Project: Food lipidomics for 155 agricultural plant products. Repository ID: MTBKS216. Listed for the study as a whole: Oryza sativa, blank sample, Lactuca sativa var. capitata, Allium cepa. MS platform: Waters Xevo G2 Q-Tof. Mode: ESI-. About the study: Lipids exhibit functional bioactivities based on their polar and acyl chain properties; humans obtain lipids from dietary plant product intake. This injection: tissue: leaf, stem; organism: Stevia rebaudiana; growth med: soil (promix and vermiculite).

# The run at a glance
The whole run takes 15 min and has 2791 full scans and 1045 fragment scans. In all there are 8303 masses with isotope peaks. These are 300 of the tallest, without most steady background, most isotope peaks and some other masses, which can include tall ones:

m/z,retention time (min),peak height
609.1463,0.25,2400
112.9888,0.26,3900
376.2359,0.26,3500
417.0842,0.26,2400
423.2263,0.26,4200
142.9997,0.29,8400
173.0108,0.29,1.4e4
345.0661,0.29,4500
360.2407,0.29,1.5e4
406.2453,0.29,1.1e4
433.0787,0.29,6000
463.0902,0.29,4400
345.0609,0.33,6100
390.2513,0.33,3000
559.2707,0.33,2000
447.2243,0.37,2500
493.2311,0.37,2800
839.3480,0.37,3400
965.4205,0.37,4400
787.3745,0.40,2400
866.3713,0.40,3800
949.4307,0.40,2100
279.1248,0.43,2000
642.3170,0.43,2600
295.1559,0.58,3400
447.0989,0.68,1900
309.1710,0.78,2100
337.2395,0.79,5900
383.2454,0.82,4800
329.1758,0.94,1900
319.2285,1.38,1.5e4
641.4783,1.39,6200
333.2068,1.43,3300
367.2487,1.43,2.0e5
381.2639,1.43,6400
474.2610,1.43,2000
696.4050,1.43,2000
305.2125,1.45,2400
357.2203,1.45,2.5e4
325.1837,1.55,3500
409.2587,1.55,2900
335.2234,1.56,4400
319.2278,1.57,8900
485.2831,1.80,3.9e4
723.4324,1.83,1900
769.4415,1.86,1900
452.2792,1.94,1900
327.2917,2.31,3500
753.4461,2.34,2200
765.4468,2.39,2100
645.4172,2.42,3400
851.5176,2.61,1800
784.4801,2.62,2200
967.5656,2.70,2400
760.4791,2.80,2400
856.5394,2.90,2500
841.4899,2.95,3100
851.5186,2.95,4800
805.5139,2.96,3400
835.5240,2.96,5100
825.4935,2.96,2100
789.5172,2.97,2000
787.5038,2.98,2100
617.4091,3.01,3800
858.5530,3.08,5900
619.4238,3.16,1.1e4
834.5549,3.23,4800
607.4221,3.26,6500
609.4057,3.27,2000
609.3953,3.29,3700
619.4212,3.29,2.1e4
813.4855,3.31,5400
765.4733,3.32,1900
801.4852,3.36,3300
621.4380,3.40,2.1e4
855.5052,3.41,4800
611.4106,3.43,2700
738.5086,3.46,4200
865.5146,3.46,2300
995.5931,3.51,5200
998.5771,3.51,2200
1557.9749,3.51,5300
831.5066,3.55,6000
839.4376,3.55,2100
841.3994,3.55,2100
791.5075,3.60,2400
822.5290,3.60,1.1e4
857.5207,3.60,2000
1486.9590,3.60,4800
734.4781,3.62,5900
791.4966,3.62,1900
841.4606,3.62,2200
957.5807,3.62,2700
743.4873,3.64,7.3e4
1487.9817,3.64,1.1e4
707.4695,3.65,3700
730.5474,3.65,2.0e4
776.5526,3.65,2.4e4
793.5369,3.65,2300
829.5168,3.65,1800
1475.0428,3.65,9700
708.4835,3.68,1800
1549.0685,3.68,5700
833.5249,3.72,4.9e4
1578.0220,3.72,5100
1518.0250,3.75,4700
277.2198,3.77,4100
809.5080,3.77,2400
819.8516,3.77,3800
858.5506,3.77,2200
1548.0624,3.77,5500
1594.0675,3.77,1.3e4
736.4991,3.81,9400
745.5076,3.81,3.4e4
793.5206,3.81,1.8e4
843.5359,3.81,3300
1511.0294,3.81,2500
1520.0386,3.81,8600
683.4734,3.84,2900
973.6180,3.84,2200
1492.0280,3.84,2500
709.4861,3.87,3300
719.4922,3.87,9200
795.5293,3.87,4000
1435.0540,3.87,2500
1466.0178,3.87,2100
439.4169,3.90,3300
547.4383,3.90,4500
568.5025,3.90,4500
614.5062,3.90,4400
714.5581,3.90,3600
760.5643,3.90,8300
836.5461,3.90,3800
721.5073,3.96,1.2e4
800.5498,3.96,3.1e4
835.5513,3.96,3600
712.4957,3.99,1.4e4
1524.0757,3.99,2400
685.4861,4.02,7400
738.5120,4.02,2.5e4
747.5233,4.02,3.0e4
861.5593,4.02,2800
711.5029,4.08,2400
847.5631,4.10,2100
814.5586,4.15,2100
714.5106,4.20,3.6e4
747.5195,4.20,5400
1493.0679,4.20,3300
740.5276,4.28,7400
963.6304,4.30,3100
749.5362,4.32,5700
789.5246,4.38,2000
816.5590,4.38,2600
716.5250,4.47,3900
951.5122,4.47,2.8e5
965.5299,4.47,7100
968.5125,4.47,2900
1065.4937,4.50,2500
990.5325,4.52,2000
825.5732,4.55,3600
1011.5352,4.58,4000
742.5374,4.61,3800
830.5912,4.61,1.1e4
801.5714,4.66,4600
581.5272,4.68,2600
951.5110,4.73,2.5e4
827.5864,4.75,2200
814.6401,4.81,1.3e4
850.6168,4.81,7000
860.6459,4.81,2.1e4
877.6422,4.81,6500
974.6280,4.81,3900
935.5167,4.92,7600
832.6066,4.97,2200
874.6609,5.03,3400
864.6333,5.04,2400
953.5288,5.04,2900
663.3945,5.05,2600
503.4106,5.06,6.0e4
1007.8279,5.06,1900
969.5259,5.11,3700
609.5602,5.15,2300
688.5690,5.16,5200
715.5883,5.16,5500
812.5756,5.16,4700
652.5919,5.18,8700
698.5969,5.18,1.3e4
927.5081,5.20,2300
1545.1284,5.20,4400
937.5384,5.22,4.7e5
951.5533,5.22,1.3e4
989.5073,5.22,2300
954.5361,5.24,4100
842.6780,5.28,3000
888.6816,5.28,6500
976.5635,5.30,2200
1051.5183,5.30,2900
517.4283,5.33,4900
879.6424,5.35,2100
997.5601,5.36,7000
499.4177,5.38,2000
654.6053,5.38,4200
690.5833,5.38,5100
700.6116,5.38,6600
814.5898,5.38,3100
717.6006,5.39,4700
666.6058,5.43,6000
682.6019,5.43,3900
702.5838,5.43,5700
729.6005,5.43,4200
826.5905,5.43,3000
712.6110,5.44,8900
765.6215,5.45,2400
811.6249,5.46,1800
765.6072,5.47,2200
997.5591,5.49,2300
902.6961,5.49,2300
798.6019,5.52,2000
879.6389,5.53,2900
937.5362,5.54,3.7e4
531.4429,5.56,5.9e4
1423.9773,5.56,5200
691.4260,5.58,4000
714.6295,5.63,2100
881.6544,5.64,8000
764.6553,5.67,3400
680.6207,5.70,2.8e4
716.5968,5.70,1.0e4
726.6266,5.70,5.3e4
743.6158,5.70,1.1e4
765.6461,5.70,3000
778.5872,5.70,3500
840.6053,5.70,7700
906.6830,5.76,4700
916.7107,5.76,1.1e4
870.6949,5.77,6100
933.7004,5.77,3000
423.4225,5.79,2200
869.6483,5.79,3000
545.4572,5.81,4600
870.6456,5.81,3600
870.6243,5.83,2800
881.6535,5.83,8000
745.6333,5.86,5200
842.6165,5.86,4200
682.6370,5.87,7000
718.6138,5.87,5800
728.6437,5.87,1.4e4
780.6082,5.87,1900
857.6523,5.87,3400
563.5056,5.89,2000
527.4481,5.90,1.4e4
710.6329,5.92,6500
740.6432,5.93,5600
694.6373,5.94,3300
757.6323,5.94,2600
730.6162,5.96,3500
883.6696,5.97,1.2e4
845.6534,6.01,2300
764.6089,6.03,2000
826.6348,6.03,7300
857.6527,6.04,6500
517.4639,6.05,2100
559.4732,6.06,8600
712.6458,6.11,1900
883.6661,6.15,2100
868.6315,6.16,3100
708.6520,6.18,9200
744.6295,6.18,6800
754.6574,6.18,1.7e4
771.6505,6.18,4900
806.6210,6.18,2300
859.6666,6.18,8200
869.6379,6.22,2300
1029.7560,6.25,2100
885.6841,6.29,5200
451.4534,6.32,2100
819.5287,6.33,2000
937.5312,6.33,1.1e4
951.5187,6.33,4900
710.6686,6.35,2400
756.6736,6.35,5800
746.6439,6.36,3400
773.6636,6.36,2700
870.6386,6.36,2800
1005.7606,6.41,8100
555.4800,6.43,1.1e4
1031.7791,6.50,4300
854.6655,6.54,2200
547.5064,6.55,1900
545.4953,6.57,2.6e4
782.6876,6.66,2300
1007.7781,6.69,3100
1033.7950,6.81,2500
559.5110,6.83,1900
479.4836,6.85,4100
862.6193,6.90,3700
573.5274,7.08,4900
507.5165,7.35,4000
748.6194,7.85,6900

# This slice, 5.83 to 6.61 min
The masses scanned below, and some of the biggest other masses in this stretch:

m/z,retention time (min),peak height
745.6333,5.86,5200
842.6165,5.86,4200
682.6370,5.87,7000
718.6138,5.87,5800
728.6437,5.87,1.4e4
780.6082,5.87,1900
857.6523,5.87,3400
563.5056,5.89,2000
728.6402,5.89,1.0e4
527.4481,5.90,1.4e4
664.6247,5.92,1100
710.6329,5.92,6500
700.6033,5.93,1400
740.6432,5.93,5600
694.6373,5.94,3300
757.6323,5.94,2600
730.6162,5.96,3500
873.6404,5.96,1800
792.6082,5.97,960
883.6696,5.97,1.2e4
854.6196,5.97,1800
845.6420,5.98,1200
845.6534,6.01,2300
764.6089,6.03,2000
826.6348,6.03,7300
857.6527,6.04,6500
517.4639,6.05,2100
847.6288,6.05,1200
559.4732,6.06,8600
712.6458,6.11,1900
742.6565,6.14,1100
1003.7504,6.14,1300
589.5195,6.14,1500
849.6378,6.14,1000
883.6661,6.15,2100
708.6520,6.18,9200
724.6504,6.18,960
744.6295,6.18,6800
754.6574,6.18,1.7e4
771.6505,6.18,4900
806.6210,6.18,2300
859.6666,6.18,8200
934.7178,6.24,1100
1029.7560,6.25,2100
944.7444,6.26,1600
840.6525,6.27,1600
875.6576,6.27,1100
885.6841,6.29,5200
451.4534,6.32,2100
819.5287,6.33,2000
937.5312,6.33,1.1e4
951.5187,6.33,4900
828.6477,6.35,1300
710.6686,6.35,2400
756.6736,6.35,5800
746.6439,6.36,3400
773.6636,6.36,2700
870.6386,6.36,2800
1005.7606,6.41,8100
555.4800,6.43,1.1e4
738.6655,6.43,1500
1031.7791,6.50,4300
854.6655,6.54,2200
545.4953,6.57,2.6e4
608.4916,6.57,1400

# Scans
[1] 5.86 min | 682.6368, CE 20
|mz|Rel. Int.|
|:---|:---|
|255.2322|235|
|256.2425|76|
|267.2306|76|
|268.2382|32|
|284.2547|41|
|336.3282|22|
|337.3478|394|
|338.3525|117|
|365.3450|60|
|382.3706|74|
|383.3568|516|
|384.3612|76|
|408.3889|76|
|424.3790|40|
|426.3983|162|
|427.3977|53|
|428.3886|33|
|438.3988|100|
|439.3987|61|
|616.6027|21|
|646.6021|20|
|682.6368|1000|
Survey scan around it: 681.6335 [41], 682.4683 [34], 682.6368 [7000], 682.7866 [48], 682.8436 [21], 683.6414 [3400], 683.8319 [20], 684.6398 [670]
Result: A weak lead: Cer 42:0;O4, C42H85NO5, [M-H]-. (p = 0.59).
Assigned peaks: 255.2322 C16H31O2-; 336.3282 C22H42NO-; 337.3478 C23H45O-; 365.3450 C24H45O2-; 382.3706 C24H48NO2-; 383.3568 C24H47O3-; 408.3889 C26H50NO2-; 424.3790 C26H50NO3-; 426.3983 C26H52NO3-; 438.3988 C27H52NO3-; 616.6027 C41H78NO2-; 682.6368 C42H84NO5- (precursor)

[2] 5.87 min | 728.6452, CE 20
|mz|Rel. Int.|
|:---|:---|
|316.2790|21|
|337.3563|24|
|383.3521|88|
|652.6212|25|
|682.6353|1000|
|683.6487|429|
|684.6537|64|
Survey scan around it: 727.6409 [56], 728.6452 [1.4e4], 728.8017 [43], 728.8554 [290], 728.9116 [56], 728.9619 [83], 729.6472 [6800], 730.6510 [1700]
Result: Comes out with scan 1, and the two masses fit one molecule, C42H85NO5, as [M-H]- there and [M+HCOO]- here. So this ion is probably C43H86NO7-.
Assigned peaks: 383.3521 C24H47O3-; 682.6353 C42H84NO5-

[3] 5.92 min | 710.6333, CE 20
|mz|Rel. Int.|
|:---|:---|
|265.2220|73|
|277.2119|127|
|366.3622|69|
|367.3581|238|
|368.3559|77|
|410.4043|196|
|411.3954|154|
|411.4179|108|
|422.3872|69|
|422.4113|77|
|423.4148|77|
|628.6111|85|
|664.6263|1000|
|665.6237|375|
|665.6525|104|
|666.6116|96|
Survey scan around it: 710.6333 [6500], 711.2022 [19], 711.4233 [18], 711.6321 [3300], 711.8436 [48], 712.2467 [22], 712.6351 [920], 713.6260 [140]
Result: Ion formula C43H84NO6-; adduct and structure open. (p = 1.00).
Assigned peaks: 367.3581 C24H47O2-; 368.3559 C23H46NO2-; 410.4043 C26H52NO2-; 628.6111 C42H78NO2-; 664.6263 C42H82NO4-; 666.6116 C41H80NO5-

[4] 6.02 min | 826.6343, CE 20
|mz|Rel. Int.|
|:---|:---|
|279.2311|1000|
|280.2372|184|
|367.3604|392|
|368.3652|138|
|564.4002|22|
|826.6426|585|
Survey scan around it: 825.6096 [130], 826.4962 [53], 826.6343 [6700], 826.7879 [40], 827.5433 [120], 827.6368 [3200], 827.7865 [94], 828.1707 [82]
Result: Ion C47H89NO8P-, likely [M-H]- of C47H90NO8P; structure open. (p = 1.00). Class: Glycerophospholipids.
Assigned peaks: 279.2311 C18H31O2-; 367.3604 C24H47O2-; 826.6426 C47H89NO8P- (precursor)

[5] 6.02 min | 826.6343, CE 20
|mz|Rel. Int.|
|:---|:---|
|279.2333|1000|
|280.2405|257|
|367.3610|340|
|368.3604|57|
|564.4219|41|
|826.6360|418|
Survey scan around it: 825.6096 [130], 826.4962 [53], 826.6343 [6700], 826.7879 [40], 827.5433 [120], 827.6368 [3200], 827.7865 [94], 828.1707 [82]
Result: Ion C47H89NO8P-, likely [M-H]- of C47H90NO8P; structure open. (p = 1.00).
Assigned peaks: 279.2333 C18H31O2-; 367.3610 C24H47O2-; 564.4219 C33H59NO4P-; 826.6360 C47H89NO8P- (precursor)

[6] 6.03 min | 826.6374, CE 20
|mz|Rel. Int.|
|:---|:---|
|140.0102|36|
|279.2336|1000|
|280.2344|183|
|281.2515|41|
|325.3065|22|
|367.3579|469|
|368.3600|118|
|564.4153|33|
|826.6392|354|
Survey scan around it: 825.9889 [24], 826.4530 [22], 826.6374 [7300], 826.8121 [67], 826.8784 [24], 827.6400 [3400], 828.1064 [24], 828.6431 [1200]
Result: Ion formula C47H89NO8P-; adduct and structure open. (p = 1.00).
Assigned peaks: 279.2336 C18H31O2-; 281.2515 C18H33O2-; 367.3579 C24H47O2-; 826.6392 C47H89NO8P- (precursor)

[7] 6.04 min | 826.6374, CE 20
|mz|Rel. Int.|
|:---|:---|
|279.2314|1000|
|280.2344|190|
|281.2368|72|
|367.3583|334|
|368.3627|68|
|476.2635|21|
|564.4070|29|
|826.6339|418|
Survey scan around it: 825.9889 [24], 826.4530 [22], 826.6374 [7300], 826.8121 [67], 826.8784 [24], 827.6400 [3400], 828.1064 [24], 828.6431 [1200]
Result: Ion C47H89NO8P-, likely [M-H]- of C47H90NO8P; structure open. (p = 1.00).
Assigned peaks: 279.2314 C18H31O2-; 367.3583 C24H47O2-; 826.6339 C47H89NO8P- (precursor)

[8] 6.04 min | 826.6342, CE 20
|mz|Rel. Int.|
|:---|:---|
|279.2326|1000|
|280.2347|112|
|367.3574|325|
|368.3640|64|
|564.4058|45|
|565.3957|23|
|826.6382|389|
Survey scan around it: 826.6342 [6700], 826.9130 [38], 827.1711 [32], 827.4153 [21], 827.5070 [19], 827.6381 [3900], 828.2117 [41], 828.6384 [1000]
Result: Ion formula C47H89NO8P-; adduct and structure open. (p = 1.00).
Assigned peaks: 279.2326 C18H31O2-; 367.3574 C24H47O2-; 564.4058 C29H59NO7P-; 826.6382 C47H89NO8P- (precursor)

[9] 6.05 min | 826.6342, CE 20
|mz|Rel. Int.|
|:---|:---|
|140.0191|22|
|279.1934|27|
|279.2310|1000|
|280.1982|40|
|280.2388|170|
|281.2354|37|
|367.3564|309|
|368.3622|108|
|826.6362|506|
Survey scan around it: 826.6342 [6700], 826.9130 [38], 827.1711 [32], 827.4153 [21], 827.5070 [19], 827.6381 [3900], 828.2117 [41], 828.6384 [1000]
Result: PE 18:2_24:0, C47H90NO8P, [M-H]- (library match).
Assigned peaks: 367.3564 C24H47O2-; 826.6362 C47H89NO8P- (precursor)

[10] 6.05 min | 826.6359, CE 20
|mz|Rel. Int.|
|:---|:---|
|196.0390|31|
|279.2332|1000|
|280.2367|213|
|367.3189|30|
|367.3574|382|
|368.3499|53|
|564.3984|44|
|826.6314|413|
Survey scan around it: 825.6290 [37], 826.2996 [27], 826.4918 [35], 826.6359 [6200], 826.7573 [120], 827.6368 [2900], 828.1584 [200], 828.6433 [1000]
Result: phosphatidylethanolamine; PE 18:2_24:0; C47H90NO8P; [M-H]-. Chain lengths come from the fragments; sn-positions and double-bond positions are open.
Assigned peaks: 279.2332 C18H31O2-; 367.3574 C24H47O2-; 826.6314 C47H89NO8P- (precursor)

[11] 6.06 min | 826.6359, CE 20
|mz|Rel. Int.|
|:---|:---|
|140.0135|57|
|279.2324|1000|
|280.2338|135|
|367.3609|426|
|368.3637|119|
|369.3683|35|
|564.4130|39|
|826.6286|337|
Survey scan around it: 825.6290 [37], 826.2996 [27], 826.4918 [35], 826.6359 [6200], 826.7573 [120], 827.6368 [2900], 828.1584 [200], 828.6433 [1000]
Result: The fragments point to phosphatidylethanolamine: PE 18:2_24:0, C47H90NO8P, [M-H]-.
Assigned peaks: 279.2324 C18H31O2-; 367.3609 C24H47O2-; 826.6286 C47H89NO8P- (precursor)

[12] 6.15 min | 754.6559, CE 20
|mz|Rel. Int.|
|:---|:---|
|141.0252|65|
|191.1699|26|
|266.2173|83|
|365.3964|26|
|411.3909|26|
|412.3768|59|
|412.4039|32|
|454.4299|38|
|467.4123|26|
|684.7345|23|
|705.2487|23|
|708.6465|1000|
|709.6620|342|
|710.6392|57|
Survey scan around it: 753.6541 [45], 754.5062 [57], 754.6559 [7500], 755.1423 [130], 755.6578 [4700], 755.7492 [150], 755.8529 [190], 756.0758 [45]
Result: Ion formula C45H88NO7-; adduct and structure open. (p = 1.00).
Assigned peaks: 708.6465 C44H86NO5-

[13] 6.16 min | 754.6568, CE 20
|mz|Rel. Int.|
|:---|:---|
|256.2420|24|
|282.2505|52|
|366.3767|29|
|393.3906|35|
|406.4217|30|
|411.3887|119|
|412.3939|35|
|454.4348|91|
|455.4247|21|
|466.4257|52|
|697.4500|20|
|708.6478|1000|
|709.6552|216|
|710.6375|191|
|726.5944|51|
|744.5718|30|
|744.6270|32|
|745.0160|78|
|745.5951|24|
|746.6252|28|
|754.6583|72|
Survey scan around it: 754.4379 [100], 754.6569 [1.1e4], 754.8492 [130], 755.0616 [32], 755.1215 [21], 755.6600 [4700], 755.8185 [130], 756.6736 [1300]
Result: Ion formula C45H88NO7-; adduct and structure open. (p = 1.00).
Assigned peaks: 466.4257 C29H56NO3-; 708.6478 C44H86NO5-; 710.6375 C43H84NO6-; 754.6583 C45H88NO7- (precursor)

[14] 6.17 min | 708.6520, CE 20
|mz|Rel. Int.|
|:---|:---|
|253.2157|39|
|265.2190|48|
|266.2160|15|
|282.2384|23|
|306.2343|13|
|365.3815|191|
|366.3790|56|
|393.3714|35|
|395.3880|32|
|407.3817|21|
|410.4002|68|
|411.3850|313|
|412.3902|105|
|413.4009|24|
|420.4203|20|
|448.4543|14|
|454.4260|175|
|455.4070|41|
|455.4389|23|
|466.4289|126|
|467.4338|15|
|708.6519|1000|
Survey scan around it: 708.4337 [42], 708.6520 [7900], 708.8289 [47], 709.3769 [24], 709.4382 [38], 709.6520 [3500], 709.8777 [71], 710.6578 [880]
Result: Elutes with scan 12, and together they fit one molecule, C44H87NO5, as [M+HCOO]- there and [M-H]- here. That would make the ion C44H86NO5-.
Assigned peaks: 253.2157 C16H29O2-; 265.2190 C17H29O2-; 365.3815 C25H49O-; 393.3714 C26H49O2-; 395.3880 C26H51O2-; 410.4002 C26H52NO2-; 411.3850 C26H51O3-; 413.4009 C26H53O3-; 420.4203 C28H54NO-; 448.4543 C30H58NO-; 454.4260 C28H56NO3-; 466.4289 C29H56NO3-; 708.6519 C44H86NO5- (precursor)

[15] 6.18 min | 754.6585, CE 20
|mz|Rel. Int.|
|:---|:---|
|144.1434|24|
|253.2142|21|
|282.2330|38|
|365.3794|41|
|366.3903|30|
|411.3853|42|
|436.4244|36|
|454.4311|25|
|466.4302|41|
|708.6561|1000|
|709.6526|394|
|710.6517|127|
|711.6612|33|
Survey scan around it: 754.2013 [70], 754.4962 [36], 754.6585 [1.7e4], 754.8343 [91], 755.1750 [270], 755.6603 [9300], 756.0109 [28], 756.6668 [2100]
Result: Ion formula C45H88NO7-; adduct and structure open. A better scan would help confirm this. (p = 0.98).
Assigned peaks: 365.3794 C25H49O-; 411.3853 C26H51O3-; 466.4302 C29H56NO3-; 708.6561 C44H86NO5-

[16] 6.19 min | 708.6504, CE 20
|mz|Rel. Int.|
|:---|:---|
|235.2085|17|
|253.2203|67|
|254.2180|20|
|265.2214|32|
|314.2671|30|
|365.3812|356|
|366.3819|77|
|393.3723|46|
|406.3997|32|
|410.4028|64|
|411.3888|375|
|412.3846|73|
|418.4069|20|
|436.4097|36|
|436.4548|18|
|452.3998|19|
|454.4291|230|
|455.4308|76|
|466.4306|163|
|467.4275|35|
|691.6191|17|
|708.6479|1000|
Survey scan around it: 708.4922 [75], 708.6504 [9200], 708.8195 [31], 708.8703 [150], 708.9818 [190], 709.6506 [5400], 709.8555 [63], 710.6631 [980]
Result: Comes out with scan 12, and the two masses fit one molecule, C44H87NO5, as [M+HCOO]- there and [M-H]- here. A weak lead: Cer 44:1;O4, C44H87NO5, [M-H]-. (p = 0.56).
Assigned peaks: 235.2085 C16H27O-; 253.2203 C16H29O2-; 365.3812 C25H49O-; 393.3723 C26H49O2-; 410.4028 C26H52NO2-; 411.3888 C26H51O3-; 418.4069 C28H52NO-; 436.4548 C29H58NO-; 454.4291 C28H56NO3-; 466.4306 C29H56NO3-; 708.6479 C44H86NO5- (precursor)

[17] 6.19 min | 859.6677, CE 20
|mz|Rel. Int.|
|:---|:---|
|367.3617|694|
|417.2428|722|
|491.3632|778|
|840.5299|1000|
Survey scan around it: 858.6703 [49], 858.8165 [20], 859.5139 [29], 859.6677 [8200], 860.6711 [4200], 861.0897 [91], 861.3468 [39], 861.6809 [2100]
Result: Best ion formula, uncertain: C52H91O9-. A better scan would help confirm this. (p = 0.73).
Ranked candidates for C51H90O7 [M+HCOO]-: Sitoindoside I, CCCCCCCCCCCCCCCC(=O)OCC1OC(OC2CCC3(C)C(=CCC4C3CCC3(C)C(C(C)CCC(CC)C(C)C)CCC43)C2)C(O)C(O)C1O: 0.14; CCCCCCCCCCCCCCCCCC(=O)OCC1OC(OC2CCC3(C)C(=CCC4C3CCC3(C)C(C(C)CCCC(C)C)CCC43)C2)C(O)C(O)C1O: 0.03; not listed: 0.83
Assigned peaks: 367.3617 C24H47O2-; 417.2428 C28H33O3-; 491.3632 C26H51O8-

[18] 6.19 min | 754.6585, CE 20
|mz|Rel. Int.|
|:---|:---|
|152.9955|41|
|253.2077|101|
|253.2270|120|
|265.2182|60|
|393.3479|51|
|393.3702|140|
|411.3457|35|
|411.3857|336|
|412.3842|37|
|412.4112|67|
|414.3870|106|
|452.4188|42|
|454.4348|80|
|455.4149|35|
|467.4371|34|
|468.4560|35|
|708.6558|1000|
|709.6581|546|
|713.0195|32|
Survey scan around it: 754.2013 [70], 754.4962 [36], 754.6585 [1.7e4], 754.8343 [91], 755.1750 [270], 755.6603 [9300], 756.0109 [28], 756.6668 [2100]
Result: Appears at about the same time as scan 16, and the two masses fit one molecule, C44H87NO5, as [M-H]- there and [M+HCOO]- here. The ion is then C45H88NO7-.
Assigned peaks: 265.2182 C17H29O2-; 411.3857 C26H51O3-; 708.6558 C44H86NO5-

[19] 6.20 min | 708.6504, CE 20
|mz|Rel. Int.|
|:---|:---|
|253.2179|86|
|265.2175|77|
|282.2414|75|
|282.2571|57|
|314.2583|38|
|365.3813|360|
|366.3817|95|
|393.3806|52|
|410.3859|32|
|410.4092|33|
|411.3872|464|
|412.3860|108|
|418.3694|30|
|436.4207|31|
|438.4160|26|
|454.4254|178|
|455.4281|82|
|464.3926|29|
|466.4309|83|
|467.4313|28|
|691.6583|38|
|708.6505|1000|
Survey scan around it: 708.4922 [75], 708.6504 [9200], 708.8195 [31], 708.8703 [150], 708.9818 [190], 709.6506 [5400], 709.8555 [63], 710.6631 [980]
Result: Appears at about the same time as scan 12, and the two masses fit one molecule, C44H87NO5, as [M+HCOO]- there and [M-H]- here. A weak lead: Cer 44:1;O4, C44H87NO5, [M-H]-. (p = 0.56).
Assigned peaks: 253.2179 C16H29O2-; 265.2175 C17H29O2-; 365.3813 C25H49O-; 411.3872 C26H51O3-; 436.4207 C28H54NO2-; 454.4254 C28H56NO3-; 466.4309 C29H56NO3-; 708.6505 C44H86NO5- (precursor)

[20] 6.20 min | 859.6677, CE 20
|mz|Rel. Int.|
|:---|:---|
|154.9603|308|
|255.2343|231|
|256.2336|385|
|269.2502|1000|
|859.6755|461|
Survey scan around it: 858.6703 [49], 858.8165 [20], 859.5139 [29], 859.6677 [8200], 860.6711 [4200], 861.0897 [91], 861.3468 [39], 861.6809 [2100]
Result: Best ion formula, uncertain: C52H91O9-. A better scan would help confirm this. (p = 0.73).
Ranked candidates for C51H90O7 [M+HCOO]-: Sitoindoside I, CCCCCCCCCCCCCCCC(=O)OCC1OC(OC2CCC3(C)C(=CCC4C3CCC3(C)C(C(C)CCC(CC)C(C)C)CCC43)C2)C(O)C(O)C1O: 0.14; CCCCCCCCCCCCCCCCCC(=O)OCC1OC(OC2CCC3(C)C(=CCC4C3CCC3(C)C(C(C)CCCC(C)C)CCC43)C2)C(O)C(O)C1O: 0.03; not listed: 0.83
Assigned peaks: 255.2343 C16H31O2-; 269.2502 C17H33O2-; 859.6755 C52H91O9- (precursor)

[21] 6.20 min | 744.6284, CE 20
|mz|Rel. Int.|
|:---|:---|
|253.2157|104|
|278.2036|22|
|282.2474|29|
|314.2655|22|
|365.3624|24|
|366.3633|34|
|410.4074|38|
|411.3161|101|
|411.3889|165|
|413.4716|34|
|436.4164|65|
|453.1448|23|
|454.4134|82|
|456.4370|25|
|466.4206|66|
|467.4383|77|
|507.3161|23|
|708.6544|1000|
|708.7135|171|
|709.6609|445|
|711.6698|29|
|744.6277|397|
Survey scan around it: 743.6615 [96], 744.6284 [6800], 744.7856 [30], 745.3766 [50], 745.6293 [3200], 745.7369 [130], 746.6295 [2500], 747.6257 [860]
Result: Comes out with scan 16, and together they fit one molecule, C44H87NO5, as [M-H]- there and [M+Cl]- here. A weak lead: Cer 44:1;O4, C44H87NO5, [M+Cl]-. Another ion of the same compound would help confirm this. (p = 0.52).
Assigned peaks: 253.2157 C16H29O2-; 411.3889 C26H51O3-; 436.4164 C28H54NO2-; 466.4206 C30H57ClN-; 467.4383 C31H60Cl-; 708.6544 C44H86NO5-; 744.6277 C44H87ClNO5- (precursor)

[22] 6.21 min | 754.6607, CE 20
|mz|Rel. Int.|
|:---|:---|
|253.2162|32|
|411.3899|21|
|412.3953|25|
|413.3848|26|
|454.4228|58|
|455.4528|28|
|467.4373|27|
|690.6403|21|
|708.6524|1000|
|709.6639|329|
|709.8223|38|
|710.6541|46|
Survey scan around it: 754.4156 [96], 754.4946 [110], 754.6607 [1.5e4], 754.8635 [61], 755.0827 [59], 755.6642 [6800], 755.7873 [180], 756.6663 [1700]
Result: Elutes with scan 16, and the two masses fit one molecule, C44H87NO5, as [M-H]- there and [M+HCOO]- here. The ion is then C45H88NO7-.
Assigned peaks: 708.6524 C44H86NO5-

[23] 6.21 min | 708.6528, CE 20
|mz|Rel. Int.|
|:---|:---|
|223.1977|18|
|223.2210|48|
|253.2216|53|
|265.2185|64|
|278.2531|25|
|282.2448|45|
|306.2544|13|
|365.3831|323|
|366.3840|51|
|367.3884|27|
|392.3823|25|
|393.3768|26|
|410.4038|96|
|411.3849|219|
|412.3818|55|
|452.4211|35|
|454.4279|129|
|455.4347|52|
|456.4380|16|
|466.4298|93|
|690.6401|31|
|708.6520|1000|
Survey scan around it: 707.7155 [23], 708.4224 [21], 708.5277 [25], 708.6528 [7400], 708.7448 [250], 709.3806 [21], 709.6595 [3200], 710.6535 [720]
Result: Elutes with scan 12, and the two masses fit one molecule, C44H87NO5, as [M+HCOO]- there and [M-H]- here. The ion is then C44H86NO5-.
Assigned peaks: 265.2185 C17H29O2-; 282.2448 C17H32NO2-; 365.3831 C25H49O-; 393.3768 C26H49O2-; 410.4038 C26H52NO2-; 411.3849 C26H51O3-; 412.3818 C25H50NO3-; 454.4279 C28H56NO3-; 466.4298 C29H56NO3-; 690.6401 C44H84NO4-; 708.6520 C44H86NO5- (precursor)

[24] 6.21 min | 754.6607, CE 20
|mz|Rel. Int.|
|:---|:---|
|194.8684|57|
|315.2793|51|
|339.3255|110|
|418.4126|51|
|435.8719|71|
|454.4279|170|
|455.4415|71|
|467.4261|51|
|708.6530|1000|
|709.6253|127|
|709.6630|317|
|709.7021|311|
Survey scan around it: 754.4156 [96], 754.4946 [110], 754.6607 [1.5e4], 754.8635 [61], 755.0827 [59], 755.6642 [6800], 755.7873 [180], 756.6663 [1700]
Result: Comes out with scan 16, and the two masses fit one molecule, C44H87NO5, as [M-H]- there and [M+HCOO]- here. That would make the ion C45H88NO7-.
Assigned peaks: 339.3255 C22H43O2-; 454.4279 C28H56NO3-; 708.6530 C44H86NO5-

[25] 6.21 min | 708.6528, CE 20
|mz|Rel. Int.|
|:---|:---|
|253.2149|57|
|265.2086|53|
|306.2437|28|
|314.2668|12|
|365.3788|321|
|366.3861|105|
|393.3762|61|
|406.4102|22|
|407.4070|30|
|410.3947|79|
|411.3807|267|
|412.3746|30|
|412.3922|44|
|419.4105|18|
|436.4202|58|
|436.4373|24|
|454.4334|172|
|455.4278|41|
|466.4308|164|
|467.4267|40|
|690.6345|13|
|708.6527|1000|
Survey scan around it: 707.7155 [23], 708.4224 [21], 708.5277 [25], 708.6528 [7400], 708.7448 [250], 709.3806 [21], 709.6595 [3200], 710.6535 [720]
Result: Comes out with scan 12, and the two masses fit one molecule, C44H87NO5, as [M+HCOO]- there and [M-H]- here. The ion is then C44H86NO5-.
Assigned peaks: 306.2437 C19H32NO2-; 365.3788 C25H49O-; 393.3762 C26H49O2-; 436.4202 C28H54NO2-; 466.4308 C29H56NO3-; 708.6527 C44H86NO5- (precursor)

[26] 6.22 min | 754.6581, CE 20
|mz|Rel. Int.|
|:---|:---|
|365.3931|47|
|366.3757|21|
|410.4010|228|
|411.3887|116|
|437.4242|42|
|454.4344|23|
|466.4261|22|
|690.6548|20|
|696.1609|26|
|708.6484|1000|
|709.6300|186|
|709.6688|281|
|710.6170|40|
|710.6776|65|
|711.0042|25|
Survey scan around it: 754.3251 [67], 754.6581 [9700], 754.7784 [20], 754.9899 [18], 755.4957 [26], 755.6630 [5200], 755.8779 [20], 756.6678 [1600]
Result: Appears at about the same time as scan 16, and the two masses fit one molecule, C44H87NO5, as [M-H]- there and [M+HCOO]- here. So this ion is probably C45H88NO7-.
Assigned peaks: 410.4010 C26H52NO2-; 708.6484 C44H86NO5-

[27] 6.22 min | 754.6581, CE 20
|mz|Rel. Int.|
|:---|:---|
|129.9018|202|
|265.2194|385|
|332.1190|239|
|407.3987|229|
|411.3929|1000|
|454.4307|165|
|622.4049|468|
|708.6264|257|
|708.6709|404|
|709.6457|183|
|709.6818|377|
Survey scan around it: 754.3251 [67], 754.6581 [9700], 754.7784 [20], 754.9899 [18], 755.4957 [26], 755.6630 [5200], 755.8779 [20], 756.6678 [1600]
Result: Comes out with scan 16, and the two masses fit one molecule, C44H87NO5, as [M-H]- there and [M+HCOO]- here. So this ion is probably C45H88NO7-.

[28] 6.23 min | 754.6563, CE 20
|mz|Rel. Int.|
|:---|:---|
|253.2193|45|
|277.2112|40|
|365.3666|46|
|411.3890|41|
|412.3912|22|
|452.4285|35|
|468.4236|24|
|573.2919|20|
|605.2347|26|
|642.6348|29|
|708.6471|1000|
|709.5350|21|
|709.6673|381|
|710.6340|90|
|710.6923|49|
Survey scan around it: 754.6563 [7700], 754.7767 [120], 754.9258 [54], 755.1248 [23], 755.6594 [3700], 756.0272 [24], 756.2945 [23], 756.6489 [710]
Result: Elutes with scan 16, and together they fit one molecule, C44H87NO5, as [M-H]- there and [M+HCOO]- here. So this ion is probably C45H88NO7-.
Assigned peaks: 253.2193 C16H29O2-; 708.6471 C44H86NO5-; 710.6340 C43H84NO6-

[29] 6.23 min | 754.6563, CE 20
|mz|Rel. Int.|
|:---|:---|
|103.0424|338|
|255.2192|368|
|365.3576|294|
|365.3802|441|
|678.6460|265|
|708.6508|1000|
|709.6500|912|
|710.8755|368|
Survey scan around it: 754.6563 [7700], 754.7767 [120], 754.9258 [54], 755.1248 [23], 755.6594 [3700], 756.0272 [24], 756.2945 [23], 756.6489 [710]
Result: Comes out with scan 16, and together they fit one molecule, C44H87NO5, as [M-H]- there and [M+HCOO]- here. The ion is then C45H88NO7-.
Assigned peaks: 365.3802 C25H49O-; 678.6460 C43H84NO4-; 708.6508 C44H86NO5-

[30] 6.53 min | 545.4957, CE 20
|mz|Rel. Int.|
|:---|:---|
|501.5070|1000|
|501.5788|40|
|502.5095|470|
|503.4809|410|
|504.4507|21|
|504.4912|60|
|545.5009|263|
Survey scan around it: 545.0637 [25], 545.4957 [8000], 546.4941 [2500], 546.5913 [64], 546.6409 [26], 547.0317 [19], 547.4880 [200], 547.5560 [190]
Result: Ion C36H65O3-, likely [M-H]- of C36H66O3; structure open. (p = 0.94).
Ranked candidates for C36H66O3 [M-H]-: CCCCCCCCCCCCCCCCCCCCCCCCCCCCCCCc1cc(O)cc(=O)o1 (in silico): 0.12; not listed: 0.88
Assigned peaks: 501.5070 C35H65O-; 503.4809 C34H63O2-; 545.5009 C36H65O3- (precursor)

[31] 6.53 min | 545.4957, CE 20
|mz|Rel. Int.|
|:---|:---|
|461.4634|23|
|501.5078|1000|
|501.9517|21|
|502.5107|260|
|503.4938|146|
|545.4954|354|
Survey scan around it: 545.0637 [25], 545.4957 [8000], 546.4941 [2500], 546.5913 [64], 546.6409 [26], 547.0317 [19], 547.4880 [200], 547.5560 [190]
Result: Ion C36H65O3-, likely [M-H]- of C36H66O3; structure open. (p = 0.98).
Ranked candidates for C36H66O3 [M-H]-: CCCCCCCCCCCCCCCCCCCCCCCCCCCCCCCc1cc(O)cc(=O)o1 (in silico): 0.12; not listed: 0.88
Assigned peaks: 501.5078 C35H65O-; 545.4954 C36H65O3- (precursor)

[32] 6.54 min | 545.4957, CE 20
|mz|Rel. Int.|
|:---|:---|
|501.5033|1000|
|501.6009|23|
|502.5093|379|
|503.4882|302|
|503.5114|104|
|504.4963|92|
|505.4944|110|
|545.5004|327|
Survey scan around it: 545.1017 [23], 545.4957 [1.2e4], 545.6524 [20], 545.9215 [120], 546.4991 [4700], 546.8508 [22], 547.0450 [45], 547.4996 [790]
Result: Ion C36H65O3-, likely [M-H]- of C36H66O3; structure open. (p = 0.98).
Ranked candidates for C36H66O3 [M-H]-: CCCCCCCCCCCCCCCCCCCCCCCCCCCCCCCc1cc(O)cc(=O)o1 (in silico): 0.12; not listed: 0.88
Assigned peaks: 501.5033 C35H65O-; 503.4882 C34H63O2-; 545.5004 C36H65O3- (precursor)

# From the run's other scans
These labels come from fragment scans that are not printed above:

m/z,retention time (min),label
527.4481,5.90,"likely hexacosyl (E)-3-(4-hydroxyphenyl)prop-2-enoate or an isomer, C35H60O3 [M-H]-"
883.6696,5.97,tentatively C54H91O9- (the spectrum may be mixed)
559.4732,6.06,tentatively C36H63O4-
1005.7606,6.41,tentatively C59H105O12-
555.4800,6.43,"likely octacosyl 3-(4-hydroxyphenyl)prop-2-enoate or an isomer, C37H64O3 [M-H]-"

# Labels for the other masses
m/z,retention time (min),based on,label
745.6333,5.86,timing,probably [M+NO3]- of the molecule that gives 682.6370 (tentatively Cer 42:0;O4)
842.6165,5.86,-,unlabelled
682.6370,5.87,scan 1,"tentatively Cer 42:0;O4, C42H85NO5 [M-H]-"
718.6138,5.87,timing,probably [M+Cl]- of the molecule that gives 682.6370 (tentatively Cer 42:0;O4)
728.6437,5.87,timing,probably [M+HCOO]- of the molecule that gives 682.6370 (tentatively Cer 42:0;O4)
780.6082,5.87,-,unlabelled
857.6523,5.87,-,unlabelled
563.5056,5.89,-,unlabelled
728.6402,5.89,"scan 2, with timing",probably [M+HCOO]- of the molecule that gives 682.6370 (tentatively Cer 42:0;O4)
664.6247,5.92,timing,probably [M-H]- of the molecule that gives 710.6329 (C42H83NO4)
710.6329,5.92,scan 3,"C43H84NO6-, which with 664.6247 and 700.6033 fits [M+HCOO]- of C42H83NO4"
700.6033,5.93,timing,probably [M+Cl]- of the molecule that gives 710.6329 (C42H83NO4)
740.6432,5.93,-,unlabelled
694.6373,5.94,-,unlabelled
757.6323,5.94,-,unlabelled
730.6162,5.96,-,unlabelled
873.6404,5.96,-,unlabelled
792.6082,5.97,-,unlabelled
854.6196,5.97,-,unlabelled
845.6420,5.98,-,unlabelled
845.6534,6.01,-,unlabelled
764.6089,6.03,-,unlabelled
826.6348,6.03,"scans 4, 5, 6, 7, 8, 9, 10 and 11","putatively PE 18:2_24:0, C47H90NO8P [M-H]-"
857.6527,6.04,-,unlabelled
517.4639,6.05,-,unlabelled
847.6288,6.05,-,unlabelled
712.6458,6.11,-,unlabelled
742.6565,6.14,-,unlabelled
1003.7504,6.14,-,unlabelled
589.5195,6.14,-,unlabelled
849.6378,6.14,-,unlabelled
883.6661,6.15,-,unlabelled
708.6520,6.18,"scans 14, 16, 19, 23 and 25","tentatively Cer 44:1;O4, C44H87NO5 [M-H]-"
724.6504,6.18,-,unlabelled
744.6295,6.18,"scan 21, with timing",probably [M+Cl]- of the molecule that gives 708.6520 (tentatively Cer 44:1;O4)
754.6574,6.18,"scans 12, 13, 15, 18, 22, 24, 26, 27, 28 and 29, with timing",probably [M+HCOO]- of the molecule that gives 708.6520 (tentatively Cer 44:1;O4)
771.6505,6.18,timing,probably [M+NO3]- of the molecule that gives 708.6520 (tentatively Cer 44:1;O4)
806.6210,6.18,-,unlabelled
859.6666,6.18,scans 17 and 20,tentatively C52H91O9-
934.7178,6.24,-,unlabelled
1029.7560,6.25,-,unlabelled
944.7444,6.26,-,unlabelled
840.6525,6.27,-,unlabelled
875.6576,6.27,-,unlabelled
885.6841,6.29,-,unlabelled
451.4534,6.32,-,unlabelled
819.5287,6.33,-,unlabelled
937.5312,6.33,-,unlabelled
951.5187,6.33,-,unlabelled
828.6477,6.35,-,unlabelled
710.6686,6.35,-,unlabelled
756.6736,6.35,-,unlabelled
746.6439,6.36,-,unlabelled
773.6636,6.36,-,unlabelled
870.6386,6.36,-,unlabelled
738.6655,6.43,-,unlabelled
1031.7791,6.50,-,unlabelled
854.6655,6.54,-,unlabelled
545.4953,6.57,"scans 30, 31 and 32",probably C36H66O3 [M-H]-
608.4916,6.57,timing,probably [M+NO3]- of the molecule that gives 545.4953 (C36H66O3)

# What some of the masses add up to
- At 5.87 min, 5 masses probably come from one molecule, tentatively Cer 42:0;O4 (C42H85NO5): 682.6370 [M-H]-, 728.6402 [M+HCOO]-, 728.6437 [M+HCOO]-, 718.6138 [M+Cl]- and 745.6333 [M+NO3]-.
- At 5.92 min, 3 masses probably come from one molecule, C42H83NO4: 710.6329 [M+HCOO]-, 664.6247 [M-H]- and 700.6033 [M+Cl]-.
- At 6.18 min, 4 masses probably come from one molecule, tentatively Cer 44:1;O4 (C44H87NO5): 708.6520 [M-H]-, 754.6574 [M+HCOO]-, 744.6295 [M+Cl]- and 771.6505 [M+NO3]-.
- At 6.57 min, 2 masses probably come from one molecule, C36H66O3: 545.4953 [M-H]- and 608.4916 [M+NO3]-.